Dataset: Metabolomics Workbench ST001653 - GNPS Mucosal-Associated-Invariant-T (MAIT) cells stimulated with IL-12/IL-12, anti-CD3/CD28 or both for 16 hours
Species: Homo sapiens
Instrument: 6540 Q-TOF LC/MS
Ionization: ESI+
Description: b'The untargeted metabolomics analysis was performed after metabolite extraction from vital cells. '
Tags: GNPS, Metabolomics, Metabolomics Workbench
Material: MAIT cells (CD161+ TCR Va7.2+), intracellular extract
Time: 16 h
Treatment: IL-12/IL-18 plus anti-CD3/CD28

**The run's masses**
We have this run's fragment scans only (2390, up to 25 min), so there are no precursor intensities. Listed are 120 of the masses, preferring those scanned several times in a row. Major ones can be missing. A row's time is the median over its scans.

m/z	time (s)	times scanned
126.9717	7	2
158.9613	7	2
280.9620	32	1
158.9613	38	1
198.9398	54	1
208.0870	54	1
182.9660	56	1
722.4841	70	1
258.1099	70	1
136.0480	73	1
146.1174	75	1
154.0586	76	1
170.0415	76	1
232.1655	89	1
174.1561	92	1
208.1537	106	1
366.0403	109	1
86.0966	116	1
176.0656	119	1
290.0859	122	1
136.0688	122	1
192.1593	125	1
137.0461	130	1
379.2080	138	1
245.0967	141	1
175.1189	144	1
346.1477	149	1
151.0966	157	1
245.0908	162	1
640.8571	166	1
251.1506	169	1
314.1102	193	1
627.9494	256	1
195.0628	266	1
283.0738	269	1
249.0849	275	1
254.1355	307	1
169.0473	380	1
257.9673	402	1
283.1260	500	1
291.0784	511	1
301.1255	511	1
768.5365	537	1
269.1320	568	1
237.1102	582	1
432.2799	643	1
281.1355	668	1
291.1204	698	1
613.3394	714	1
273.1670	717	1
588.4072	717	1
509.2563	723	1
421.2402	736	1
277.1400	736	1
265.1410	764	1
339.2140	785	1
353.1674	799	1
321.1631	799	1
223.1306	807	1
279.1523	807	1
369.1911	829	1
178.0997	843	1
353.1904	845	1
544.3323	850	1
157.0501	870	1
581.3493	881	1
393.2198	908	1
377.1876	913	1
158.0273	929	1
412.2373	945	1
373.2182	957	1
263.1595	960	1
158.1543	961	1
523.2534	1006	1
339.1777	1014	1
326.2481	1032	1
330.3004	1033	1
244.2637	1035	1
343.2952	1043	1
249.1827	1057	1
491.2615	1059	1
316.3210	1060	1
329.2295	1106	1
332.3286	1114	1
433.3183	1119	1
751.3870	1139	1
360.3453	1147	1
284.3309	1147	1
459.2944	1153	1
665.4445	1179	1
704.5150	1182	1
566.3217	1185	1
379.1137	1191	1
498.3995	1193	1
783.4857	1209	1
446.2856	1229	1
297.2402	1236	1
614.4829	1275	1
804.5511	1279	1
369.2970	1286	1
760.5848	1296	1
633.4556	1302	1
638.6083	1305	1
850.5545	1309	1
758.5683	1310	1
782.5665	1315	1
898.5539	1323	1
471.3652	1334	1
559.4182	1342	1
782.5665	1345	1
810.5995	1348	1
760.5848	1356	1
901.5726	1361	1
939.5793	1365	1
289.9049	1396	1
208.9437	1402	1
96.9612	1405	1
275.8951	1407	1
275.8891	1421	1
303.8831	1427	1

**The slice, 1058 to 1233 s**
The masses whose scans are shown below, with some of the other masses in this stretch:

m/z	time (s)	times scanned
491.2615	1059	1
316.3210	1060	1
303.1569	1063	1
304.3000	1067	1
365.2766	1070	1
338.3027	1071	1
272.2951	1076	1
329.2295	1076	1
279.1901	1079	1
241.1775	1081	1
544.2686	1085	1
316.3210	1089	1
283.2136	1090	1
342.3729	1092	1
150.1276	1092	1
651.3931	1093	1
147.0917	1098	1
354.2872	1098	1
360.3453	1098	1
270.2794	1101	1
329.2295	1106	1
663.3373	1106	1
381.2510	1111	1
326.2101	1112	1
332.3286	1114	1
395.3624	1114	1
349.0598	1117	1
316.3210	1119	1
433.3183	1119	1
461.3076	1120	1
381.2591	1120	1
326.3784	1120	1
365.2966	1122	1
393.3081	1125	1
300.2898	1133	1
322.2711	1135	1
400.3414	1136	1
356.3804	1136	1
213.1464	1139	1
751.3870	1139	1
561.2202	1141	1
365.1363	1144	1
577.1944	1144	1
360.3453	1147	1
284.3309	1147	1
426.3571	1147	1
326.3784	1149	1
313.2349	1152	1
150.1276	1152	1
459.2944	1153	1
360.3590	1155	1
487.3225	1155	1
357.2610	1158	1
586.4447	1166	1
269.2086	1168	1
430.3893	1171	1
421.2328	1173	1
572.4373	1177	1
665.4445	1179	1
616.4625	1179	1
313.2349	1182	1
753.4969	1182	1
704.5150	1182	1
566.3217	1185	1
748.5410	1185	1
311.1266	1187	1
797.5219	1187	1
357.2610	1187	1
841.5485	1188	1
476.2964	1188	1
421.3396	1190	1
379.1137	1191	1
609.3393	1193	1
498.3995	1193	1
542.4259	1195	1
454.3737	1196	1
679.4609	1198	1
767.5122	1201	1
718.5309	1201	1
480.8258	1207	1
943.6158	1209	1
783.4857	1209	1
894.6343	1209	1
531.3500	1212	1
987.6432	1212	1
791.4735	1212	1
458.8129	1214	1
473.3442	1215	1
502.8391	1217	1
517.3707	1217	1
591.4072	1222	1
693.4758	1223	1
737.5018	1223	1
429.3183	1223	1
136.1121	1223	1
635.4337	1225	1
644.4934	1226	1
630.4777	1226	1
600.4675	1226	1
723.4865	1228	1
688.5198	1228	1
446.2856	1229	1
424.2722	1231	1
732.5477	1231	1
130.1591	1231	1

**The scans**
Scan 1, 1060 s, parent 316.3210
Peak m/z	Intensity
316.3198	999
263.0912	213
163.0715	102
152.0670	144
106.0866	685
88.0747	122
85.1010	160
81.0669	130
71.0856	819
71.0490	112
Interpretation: Composition C19H42NO2+; not identified further. Class: Fatty Acyls.
Annotated peaks:
  316.3198: C19H42NO2+ precursor
  106.0866: C4H12NO2+
  88.0747: C4H10NO+
  85.1010: C6H13+
  71.0856: C5H11+
  71.0490: C4H7O+

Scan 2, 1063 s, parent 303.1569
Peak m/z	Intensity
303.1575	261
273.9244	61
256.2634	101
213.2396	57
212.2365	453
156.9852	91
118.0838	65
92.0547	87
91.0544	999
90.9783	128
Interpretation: Ion formula probably C16H24NaO4+.
Annotated peaks:
  303.1575: C16H24NaO4+ precursor
  91.0544: C7H7+
  90.9783: C3NaO2+

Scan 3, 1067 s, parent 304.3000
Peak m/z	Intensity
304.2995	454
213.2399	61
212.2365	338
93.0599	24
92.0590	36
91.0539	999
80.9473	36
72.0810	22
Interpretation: [M]+ of C21H38N: Benzododecinium, CCCCCCCCCCCC[N+](C)(C)Cc1ccccc1, or an isomer much like it. Class: Benzene and substituted derivatives.
Annotated peaks:
  304.2995: C21H38N+ precursor
  212.2365: C14H30N+ (loss of C7H8)
  91.0539: C7H7+

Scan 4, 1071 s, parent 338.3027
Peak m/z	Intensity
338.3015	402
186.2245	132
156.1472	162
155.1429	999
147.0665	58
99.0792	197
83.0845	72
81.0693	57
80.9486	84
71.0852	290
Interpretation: Composition C19H41NNaO2+; not identified further. This ion alone may not settle the call.
Annotated peaks:
  338.3015: C19H41NNaO2+ precursor
  155.1429: C10H19O+
  81.0693: C6H9+
  71.0852: C5H11+

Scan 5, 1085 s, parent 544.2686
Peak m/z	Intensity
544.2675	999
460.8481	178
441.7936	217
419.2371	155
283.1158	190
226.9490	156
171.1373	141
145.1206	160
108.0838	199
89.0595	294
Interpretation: Small ions: 89.0595 C4H9O2+. Possible markers: 89.0595 (polyethylene glycol unit). No formula scored well. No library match.

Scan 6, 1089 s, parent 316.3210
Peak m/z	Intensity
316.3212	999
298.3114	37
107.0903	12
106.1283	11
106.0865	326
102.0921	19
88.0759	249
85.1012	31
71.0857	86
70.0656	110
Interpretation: Level 3: related to the [M+H]+ ion of 2,2'-(Tetradecylimino)diethanol, CCCCCCCCCCCCCCN(CCO)CCO, with +CH2 (+14.0157 Da). That gives C19H41NO2 ([M+H]+). Probably one more CH2 (methylated form or homolog); the site is not known. The scaffold is a hypothesis.
Annotated peaks:
  316.3212: C19H42NO2+ precursor
  298.3114: C19H40NO+ (loss of H2O)
  106.0865: C4H12NO2+
  102.0921: C5H12NO+
  88.0759: C4H10NO+
  85.1012: C6H13+
  71.0857: C5H11+
  70.0656: C4H8N+

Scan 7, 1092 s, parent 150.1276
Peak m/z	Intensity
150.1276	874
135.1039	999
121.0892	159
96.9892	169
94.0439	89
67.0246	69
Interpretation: Composition C10H16N+; not identified further.
Annotated peaks:
  150.1276: C10H16N+ precursor
  135.1039: C9H13N+•
  121.0892: C8H11N+•

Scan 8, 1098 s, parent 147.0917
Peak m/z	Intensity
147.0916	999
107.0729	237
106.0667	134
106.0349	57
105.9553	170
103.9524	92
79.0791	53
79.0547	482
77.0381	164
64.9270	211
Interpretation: C9H11N2+; most likely C9H10N2 as [M+H]+. No structure assigned.
Ranked candidates for C9H10N2 [M+H]+:
  2,6-dimethyl-1H-benzimidazole, Cc1ccc2nc(C)[nH]c2c1, p=0.06
  2-[1-(cyanomethyl)cyclopent-3-en-1-yl]acetonitrile, N#CCC1(CC#N)CC=CC1, p=0.04
  not listed, p=0.90
Annotated peaks:
  147.0916: C9H11N2+ precursor
  107.0729: C7H9N+•
  79.0547: C6H7+ (loss of C3H4N2)
  77.0381: C6H5+ (loss of C3H6N2)

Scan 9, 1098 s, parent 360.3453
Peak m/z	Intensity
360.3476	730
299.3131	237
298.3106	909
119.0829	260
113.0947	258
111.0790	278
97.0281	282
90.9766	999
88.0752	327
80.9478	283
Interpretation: Ion formula probably C21H46NO3+. A better scan would help confirm this.

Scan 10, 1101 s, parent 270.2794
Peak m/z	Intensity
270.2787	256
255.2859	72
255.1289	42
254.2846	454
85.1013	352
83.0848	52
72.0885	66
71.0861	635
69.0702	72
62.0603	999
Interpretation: C17H36NO+; most likely C17H35NO as [M+H]+. No structure assigned.
Annotated peaks:
  270.2787: C17H36NO+ precursor
  85.1013: C6H13+
  83.0848: C6H11+
  71.0861: C5H11+
  69.0702: C5H9+
  62.0603: C2H8NO+

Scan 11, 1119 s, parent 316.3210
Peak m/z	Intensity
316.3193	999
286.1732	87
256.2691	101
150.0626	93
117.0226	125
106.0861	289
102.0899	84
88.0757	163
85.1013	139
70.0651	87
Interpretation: C19H42NO2+; most likely C19H41NO2 as [M+H]+. No structure assigned.

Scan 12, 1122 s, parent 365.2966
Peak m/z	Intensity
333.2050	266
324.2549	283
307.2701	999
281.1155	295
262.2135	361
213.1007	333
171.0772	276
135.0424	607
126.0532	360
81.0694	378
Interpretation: Small ions: 81.0694 C6H9+. No formula scored well. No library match.

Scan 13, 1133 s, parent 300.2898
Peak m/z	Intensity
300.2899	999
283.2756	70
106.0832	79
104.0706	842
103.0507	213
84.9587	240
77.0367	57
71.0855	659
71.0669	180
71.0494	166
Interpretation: Composition C18H38NO2+; not identified further.
Ranked candidates for C18H38NO2 [M]+:
  laurcetium, CCCCCCCCCCCC[N+](C)(C)CC(=O)OCC, p=0.17
  carboxymethyl-dimethyl-tetradecylazanium, CCCCCCCCCCCCCC[N+](C)(C)CC(=O)O, p=0.04
  not listed, p=0.79
Annotated peaks:
  300.2899: C18H38NO2+ precursor
  104.0706: C4H10NO2+
  71.0855: C5H11+
  71.0494: C4H7O+

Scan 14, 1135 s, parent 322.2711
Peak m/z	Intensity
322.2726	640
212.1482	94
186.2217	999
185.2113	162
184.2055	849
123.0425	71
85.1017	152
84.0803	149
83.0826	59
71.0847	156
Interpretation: Composition C18H37NNaO2+; not identified further. This ion alone may not settle the call.
Annotated peaks:
  322.2726: C18H37NNaO2+ precursor
  186.2217: C12H28N+
  184.2055: C12H26N+
  123.0425: C5H8NaO2+
  85.1017: C6H13+
  84.0803: C5H10N+
  71.0847: C5H11+

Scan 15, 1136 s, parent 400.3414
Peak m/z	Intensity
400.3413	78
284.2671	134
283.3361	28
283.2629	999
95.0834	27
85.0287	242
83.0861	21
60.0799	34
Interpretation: Composition C23H46NO4+; not identified further.
Annotated peaks:
  400.3413: C23H46NO4+ precursor
  283.2629: C18H35O2+
  85.0287: C4H5O2+

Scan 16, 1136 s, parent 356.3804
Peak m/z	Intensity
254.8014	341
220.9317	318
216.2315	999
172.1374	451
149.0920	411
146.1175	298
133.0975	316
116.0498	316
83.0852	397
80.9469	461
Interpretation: Small ions: 149.0920 C5H13N2O3+, 146.1175 C7H16NO2+, 116.0498 C8H6N+, 83.0852 C6H11+. No formula scored well. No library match.

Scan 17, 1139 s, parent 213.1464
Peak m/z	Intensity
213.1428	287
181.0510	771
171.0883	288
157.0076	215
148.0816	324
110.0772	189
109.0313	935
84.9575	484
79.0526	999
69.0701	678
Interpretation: No formula scored well. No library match.

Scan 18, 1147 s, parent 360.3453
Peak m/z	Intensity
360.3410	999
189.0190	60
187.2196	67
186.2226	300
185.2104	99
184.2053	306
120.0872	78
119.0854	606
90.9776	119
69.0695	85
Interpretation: Small ions: 119.0854 C9H11+, 69.0695 C5H9+. Candidate ion formulas, none certain: C21H46NO3+ 0.29. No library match.

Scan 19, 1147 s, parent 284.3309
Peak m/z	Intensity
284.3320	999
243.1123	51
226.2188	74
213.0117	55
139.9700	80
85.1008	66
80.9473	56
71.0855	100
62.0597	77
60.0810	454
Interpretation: Composition C19H42N+; not identified further. Class: Organonitrogen compounds.
Annotated peaks:
  284.3320: C19H42N+ precursor
  85.1008: C6H13+
  71.0855: C5H11+
  60.0810: C3H10N+

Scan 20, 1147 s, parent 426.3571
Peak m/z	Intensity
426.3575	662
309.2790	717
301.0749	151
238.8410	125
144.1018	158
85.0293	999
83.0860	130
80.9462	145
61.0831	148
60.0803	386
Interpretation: Composition C25H48NO4+; not identified further. Class: Fatty Acyls.
Annotated peaks:
  426.3575: C25H48NO4+ precursor
  309.2790: C20H37O2+
  144.1018: C7H14NO2+
  85.0293: C4H5O2+
  83.0860: C6H11+
  60.0803: C3H10N+

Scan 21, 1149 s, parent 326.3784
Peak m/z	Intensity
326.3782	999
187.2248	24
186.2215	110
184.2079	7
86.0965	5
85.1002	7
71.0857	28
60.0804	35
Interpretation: Composition C22H48N+; not identified further. Class: Organonitrogen compounds.
Annotated peaks:
  326.3782: C22H48N+ precursor
  186.2215: C12H28N+
  86.0965: C5H12N+
  85.1002: C6H13+
  71.0857: C5H11+
  60.0804: C3H10N+

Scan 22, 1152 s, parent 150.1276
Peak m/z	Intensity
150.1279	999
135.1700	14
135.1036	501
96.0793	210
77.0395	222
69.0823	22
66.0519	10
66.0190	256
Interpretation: Composition C10H16N+; not identified further.
Annotated peaks:
  150.1279: C10H16N+ precursor
  135.1036: C9H13N+•
  77.0395: C6H5+ (loss of C4H11N)

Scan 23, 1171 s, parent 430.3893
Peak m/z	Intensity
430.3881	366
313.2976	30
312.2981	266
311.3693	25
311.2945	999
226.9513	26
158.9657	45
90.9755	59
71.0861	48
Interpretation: Tentatively bis(2-hydroxyethyl)-methyl-(2-octadecanoyloxyethyl)azanium, CCCCCCCCCCCCCCCCCC(=O)OCC[N+](C)(CCO)CCO or a related isomer (C25H52NO4, [M]+).
Annotated peaks:
  430.3881: C25H52NO4+ precursor
  311.2945: C20H39O2+
  71.0861: C5H11+

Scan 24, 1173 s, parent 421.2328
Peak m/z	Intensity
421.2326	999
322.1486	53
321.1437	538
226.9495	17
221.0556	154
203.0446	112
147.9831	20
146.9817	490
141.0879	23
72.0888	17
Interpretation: C18H39NaO7P+; most likely C18H39O7P as [M+Na]+. No structure assigned. Class: Organic phosphoric acids and derivatives.
Ranked candidates for C18H39O7P [M+Na]+:
  Tri(butoxyethyl)phosphate, CCCCOCCOP(=O)(OCCOCCCC)OCCOCCCC, p=0.17
  not listed, p=0.83
Annotated peaks:
  421.2326: C18H39NaO7P+ precursor
  321.1437: C12H27NaO6P+
  221.0556: C6H15NaO5P+
  203.0446: C6H13NaO4P+
  146.9817: C2H5NaO4P+
  141.0879: C6H14NaO2+

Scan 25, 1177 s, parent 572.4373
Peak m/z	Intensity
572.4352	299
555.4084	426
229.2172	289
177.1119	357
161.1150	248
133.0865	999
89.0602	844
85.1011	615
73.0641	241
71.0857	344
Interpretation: C28H62NO10+; most likely C28H58O10 as [M+NH4]+. No structure assigned. Class: Organooxygen compounds.
Ranked candidates for C28H58O10 [M+NH4]+:
  CCCCCCCCCCOCCOCCOCCOCCOCCOCCOCCOCCOCCO, p=0.55
  CC(C)CCCCCCCOCCOCCOCCOCCOCCOCCOCCOCCOCCO, p=0.04
  not listed, p=0.41
Annotated peaks:
  572.4352: C28H62NO10+ precursor
  555.4084: C28H59O10+ (loss of NH3)
  229.2172: C14H29O2+
  177.1119: C8H17O4+
  133.0865: C6H13O3+
  89.0602: C4H9O2+
  85.1011: C6H13+
  73.0641: C4H9O+
  71.0857: C5H11+

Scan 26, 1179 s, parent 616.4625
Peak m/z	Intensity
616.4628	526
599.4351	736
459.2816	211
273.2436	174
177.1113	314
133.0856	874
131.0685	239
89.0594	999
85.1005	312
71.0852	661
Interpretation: C30H66NO11+; most likely C30H62O11 as [M+NH4]+. No structure assigned.
Ranked candidates for C30H62O11 [M+NH4]+:
  CCCCCCCCCCOCCOCCOCCOCCOCCOCCOCCOCCOCCOCCO, p=0.46
  not listed, p=0.54
Annotated peaks:
  616.4628: C30H66NO11+ precursor
  599.4351: C30H63O11+ (loss of NH3)
  459.2816: C20H43O11+
  273.2436: C16H33O3+
  177.1113: C8H17O4+
  133.0856: C6H13O3+
  89.0594: C4H9O2+
  85.1005: C6H13+
  71.0852: C5H11+

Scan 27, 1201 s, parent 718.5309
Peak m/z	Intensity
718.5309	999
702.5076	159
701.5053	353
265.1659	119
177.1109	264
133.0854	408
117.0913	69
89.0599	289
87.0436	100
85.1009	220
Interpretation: C35H76NO13+; most likely C35H72O13 as [M+NH4]+. No structure assigned. Class: Organooxygen compounds.
Ranked candidates for C35H72O13 [M+NH4]+:
  CCCCCCCCCCCOCCOCCOCCOCCOCCOCCOCCOCCOCCOCCOCCOCCO, p=0.43
  not listed, p=0.57
Annotated peaks:
  718.5309: C35H76NO13+ precursor
  701.5053: C35H73O13+ (loss of NH3)
  265.1659: C12H25O6+
  133.0854: C6H13O3+
  117.0913: C6H13O2+
  89.0599: C4H9O2+
  87.0436: C4H7O2+
  85.1009: C6H13+

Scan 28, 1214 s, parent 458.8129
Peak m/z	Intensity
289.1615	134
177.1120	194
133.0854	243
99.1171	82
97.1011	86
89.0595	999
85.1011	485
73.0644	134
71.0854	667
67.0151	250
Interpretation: Small ions: 99.1171 C7H15+, 97.1011 C7H13+, 89.0595 C4H9O2+, 85.1011 C6H13+, 71.0854 C5H11+. Possible markers: 89.0595 (polyethylene glycol unit). No formula scored well. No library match.

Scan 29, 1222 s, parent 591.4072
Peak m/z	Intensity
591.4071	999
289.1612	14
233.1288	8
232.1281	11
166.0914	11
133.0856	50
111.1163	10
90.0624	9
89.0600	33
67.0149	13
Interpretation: Ion formula probably C29H60NaO10+. A better scan would help confirm this.
Ranked candidates for C29H60O10 [M+Na]+:
  CCCCCCCCCCCOCCOCCOCCOCCOCCOCCOCCOCCOCCO, p=0.24
  not listed, p=0.76
Annotated peaks:
  591.4071: C29H60NaO10+ precursor
  289.1612: C12H26NaO6+
  133.0856: C6H13O3+
  111.1163: C8H15+
  89.0600: C4H9O2+
  67.0149: C2H4NaO+

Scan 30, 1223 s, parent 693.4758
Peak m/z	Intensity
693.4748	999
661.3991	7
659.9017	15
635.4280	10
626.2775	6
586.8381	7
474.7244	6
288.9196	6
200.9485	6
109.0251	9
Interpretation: Ion formula probably C34H70NaO12+. This ion alone may not settle the call.

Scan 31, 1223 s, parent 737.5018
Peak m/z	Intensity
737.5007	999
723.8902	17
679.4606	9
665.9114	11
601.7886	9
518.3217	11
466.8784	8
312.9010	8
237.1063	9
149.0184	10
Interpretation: Ion formula probably C36H74NaO13+. This ion alone may not settle the call.

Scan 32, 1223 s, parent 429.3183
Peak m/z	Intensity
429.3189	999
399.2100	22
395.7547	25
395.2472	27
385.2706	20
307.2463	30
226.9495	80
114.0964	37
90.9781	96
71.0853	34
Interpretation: Small ions: 71.0853 C5H11+. No formula scored well. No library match.

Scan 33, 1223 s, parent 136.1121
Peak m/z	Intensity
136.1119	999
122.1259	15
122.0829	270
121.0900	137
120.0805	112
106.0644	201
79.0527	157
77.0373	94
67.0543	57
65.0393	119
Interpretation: Composition C9H14N+; not identified further.

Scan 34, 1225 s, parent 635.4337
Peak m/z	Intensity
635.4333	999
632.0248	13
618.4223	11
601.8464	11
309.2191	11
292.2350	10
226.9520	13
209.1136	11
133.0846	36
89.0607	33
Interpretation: Ion formula probably C31H64NaO11+. This ion alone may not settle the call.

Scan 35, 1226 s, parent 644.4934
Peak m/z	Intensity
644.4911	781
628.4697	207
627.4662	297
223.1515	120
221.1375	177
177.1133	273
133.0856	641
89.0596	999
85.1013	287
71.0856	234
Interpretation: Likely CCCCCCCCCCCCOCCOCCOCCOCCOCCOCCOCCOCCOCCOCCO or a close isomer (C32H66O11, [M+NH4]+). Class: Organooxygen compounds.
Annotated peaks:
  644.4911: C32H70NO11+ precursor
  627.4662: C32H67O11+ (loss of NH3)
  221.1375: C10H21O5+
  133.0856: C6H13O3+
  89.0596: C4H9O2+
  85.1013: C6H13+
  71.0856: C5H11+

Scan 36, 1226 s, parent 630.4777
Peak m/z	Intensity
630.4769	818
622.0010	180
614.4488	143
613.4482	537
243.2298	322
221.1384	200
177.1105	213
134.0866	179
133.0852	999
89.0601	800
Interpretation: Small ions: 89.0601 C4H9O2+. Possible markers: 89.0601 (polyethylene glycol unit). No formula scored well. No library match.

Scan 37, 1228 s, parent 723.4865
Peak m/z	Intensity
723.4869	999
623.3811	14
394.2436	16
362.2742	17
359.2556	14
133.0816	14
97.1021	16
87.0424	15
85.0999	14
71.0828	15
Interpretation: Ion formula probably C35H72NaO13+. This ion alone may not settle the call.

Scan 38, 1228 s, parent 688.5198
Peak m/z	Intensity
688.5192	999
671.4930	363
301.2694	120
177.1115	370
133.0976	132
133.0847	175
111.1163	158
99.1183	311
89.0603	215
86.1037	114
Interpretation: C34H74NO12+; most likely C34H70O12 as [M+NH4]+. No structure assigned.

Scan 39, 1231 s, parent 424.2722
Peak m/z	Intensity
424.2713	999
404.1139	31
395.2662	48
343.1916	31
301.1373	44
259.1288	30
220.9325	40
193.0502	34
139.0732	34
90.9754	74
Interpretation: No formula scored well. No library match.

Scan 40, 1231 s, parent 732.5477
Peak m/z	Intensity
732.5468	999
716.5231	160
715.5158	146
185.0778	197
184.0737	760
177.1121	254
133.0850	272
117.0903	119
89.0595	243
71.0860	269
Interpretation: Small ions: 89.0595 C4H9O2+, 71.0860 C5H11+. Possible markers: 89.0595 (polyethylene glycol unit). No formula scored well. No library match.

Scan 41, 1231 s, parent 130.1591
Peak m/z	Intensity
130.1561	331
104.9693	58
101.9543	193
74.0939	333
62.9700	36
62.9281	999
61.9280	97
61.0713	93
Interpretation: Ion formula probably C8H20N+. Some main peaks are unassigned, so the spectrum may be mixed.

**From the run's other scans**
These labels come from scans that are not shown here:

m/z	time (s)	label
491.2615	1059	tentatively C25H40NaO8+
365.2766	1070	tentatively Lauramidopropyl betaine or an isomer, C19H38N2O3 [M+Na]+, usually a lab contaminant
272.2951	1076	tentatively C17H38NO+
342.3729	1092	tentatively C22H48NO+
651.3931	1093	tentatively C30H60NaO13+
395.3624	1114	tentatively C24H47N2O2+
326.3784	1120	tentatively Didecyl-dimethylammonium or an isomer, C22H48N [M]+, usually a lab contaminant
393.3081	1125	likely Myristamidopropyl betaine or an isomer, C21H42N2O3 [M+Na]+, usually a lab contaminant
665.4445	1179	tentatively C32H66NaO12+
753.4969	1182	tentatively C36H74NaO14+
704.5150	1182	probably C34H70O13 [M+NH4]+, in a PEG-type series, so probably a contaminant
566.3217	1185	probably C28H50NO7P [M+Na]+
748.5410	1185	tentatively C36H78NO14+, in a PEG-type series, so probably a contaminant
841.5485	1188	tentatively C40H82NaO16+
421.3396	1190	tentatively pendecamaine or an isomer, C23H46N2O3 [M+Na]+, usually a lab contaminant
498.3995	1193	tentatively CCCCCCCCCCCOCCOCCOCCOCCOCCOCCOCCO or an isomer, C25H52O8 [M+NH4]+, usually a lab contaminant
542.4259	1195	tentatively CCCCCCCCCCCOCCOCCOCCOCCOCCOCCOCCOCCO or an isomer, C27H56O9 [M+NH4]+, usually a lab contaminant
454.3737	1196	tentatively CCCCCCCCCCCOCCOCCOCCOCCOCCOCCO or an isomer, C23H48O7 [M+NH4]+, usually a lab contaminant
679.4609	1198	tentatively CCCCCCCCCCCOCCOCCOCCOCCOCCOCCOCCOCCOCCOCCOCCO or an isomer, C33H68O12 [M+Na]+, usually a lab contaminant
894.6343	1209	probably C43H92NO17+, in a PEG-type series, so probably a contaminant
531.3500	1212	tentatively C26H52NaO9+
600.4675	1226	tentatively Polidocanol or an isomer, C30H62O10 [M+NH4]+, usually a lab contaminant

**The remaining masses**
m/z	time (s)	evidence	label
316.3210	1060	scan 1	C19H42NO2+
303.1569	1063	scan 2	tentatively C16H24NaO4+
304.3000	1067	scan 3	Benzododecinium or an isomer, C21H38N [M]+, usually a lab contaminant
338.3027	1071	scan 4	probably C19H41NNaO2+
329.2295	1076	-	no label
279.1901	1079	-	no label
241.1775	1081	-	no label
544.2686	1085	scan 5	no label
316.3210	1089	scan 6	probably C19H41NO2 [M+H]+
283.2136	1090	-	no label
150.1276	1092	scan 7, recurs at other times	C10H16N+ (perhaps background, or a peak's tail)
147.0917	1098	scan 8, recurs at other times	probably C9H10N2 [M+H]+ (perhaps background, or a peak's tail)
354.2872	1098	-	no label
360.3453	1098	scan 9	tentatively C21H46NO3+
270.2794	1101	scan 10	probably C17H35NO [M+H]+
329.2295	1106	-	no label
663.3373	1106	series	probably a PEG-type polymer or detergent, in a series 44.026 Da apart in neutral mass
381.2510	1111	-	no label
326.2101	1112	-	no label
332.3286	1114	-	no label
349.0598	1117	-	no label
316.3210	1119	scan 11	probably C19H41NO2 [M+H]+
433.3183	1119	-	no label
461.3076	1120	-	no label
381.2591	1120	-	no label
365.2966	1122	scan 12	no label
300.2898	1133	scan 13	C18H38NO2+
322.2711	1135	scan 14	probably C18H37NNaO2+
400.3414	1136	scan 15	C23H46NO4+
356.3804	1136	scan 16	no label
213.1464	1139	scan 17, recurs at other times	no label (perhaps background, or a peak's tail)
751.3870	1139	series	probably a PEG-type polymer or detergent, in a series 44.026 Da apart in neutral mass
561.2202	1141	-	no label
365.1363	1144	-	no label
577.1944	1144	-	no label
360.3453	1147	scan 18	no label
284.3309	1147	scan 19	C19H42N+
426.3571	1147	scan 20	C25H48NO4+
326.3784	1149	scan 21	C22H48N+
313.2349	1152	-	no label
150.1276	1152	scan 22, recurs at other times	C10H16N+ (perhaps background, or a peak's tail)
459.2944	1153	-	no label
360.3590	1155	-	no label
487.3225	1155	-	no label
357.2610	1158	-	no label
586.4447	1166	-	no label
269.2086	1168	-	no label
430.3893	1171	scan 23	tentatively bis(2-hydroxyethyl)-methyl-(2-octadecanoyloxyethyl)azanium or an isomer, C25H52NO4 [M]+, usually a lab contaminant
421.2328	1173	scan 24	probably C18H39O7P [M+Na]+
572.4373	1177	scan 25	probably C28H58O10 [M+NH4]+, in a PEG-type series, so probably a contaminant
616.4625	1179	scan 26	probably C30H62O11 [M+NH4]+, in a PEG-type series, so probably a contaminant
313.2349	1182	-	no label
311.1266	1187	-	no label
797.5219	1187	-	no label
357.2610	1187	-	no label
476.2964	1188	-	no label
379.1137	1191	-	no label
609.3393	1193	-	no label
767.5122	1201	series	probably a PEG-type polymer or detergent, in a series 44.026 Da apart in neutral mass
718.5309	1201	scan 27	probably C35H72O13 [M+NH4]+, in a PEG-type series, so probably a contaminant
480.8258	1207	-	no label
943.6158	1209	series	probably a PEG-type polymer or detergent, in a series 44.026 Da apart in neutral mass
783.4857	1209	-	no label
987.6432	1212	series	probably a PEG-type polymer or detergent, in a series 44.026 Da apart in neutral mass
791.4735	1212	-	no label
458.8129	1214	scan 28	no label
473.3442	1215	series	probably a PEG-type polymer or detergent, in a series 44.026 Da apart in neutral mass
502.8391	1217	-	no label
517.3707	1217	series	probably a PEG-type polymer or detergent, in a series 44.026 Da apart in neutral mass
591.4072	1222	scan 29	tentatively C29H60NaO10+, in a PEG-type series, so probably a contaminant
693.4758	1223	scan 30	tentatively C34H70NaO12+, in a PEG-type series, so probably a contaminant
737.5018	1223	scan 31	tentatively C36H74NaO13+, in a PEG-type series, so probably a contaminant
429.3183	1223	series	probably a PEG-type polymer or detergent, in a series 44.026 Da apart in neutral mass
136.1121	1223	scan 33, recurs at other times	probably C9H14N+ (perhaps background, or a peak's tail)
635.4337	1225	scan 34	tentatively C31H64NaO11+, in a PEG-type series, so probably a contaminant
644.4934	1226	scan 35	likely CCCCCCCCCCCCOCCOCCOCCOCCOCCOCCOCCOCCOCCOCCO or an isomer, C32H66O11 [M+NH4]+, usually a lab contaminant
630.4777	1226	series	probably a PEG-type polymer or detergent, in a series 44.026 Da apart in neutral mass
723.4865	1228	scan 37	tentatively C35H72NaO13+, in a PEG-type series, so probably a contaminant
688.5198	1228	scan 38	probably C34H70O12 [M+NH4]+, in a PEG-type series, so probably a contaminant
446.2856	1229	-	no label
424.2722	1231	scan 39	no label
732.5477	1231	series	probably a PEG-type polymer or detergent, in a series 44.026 Da apart in neutral mass
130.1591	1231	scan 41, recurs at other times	tentatively C8H20N+ (the spectrum may be mixed) (perhaps background, or a peak's tail)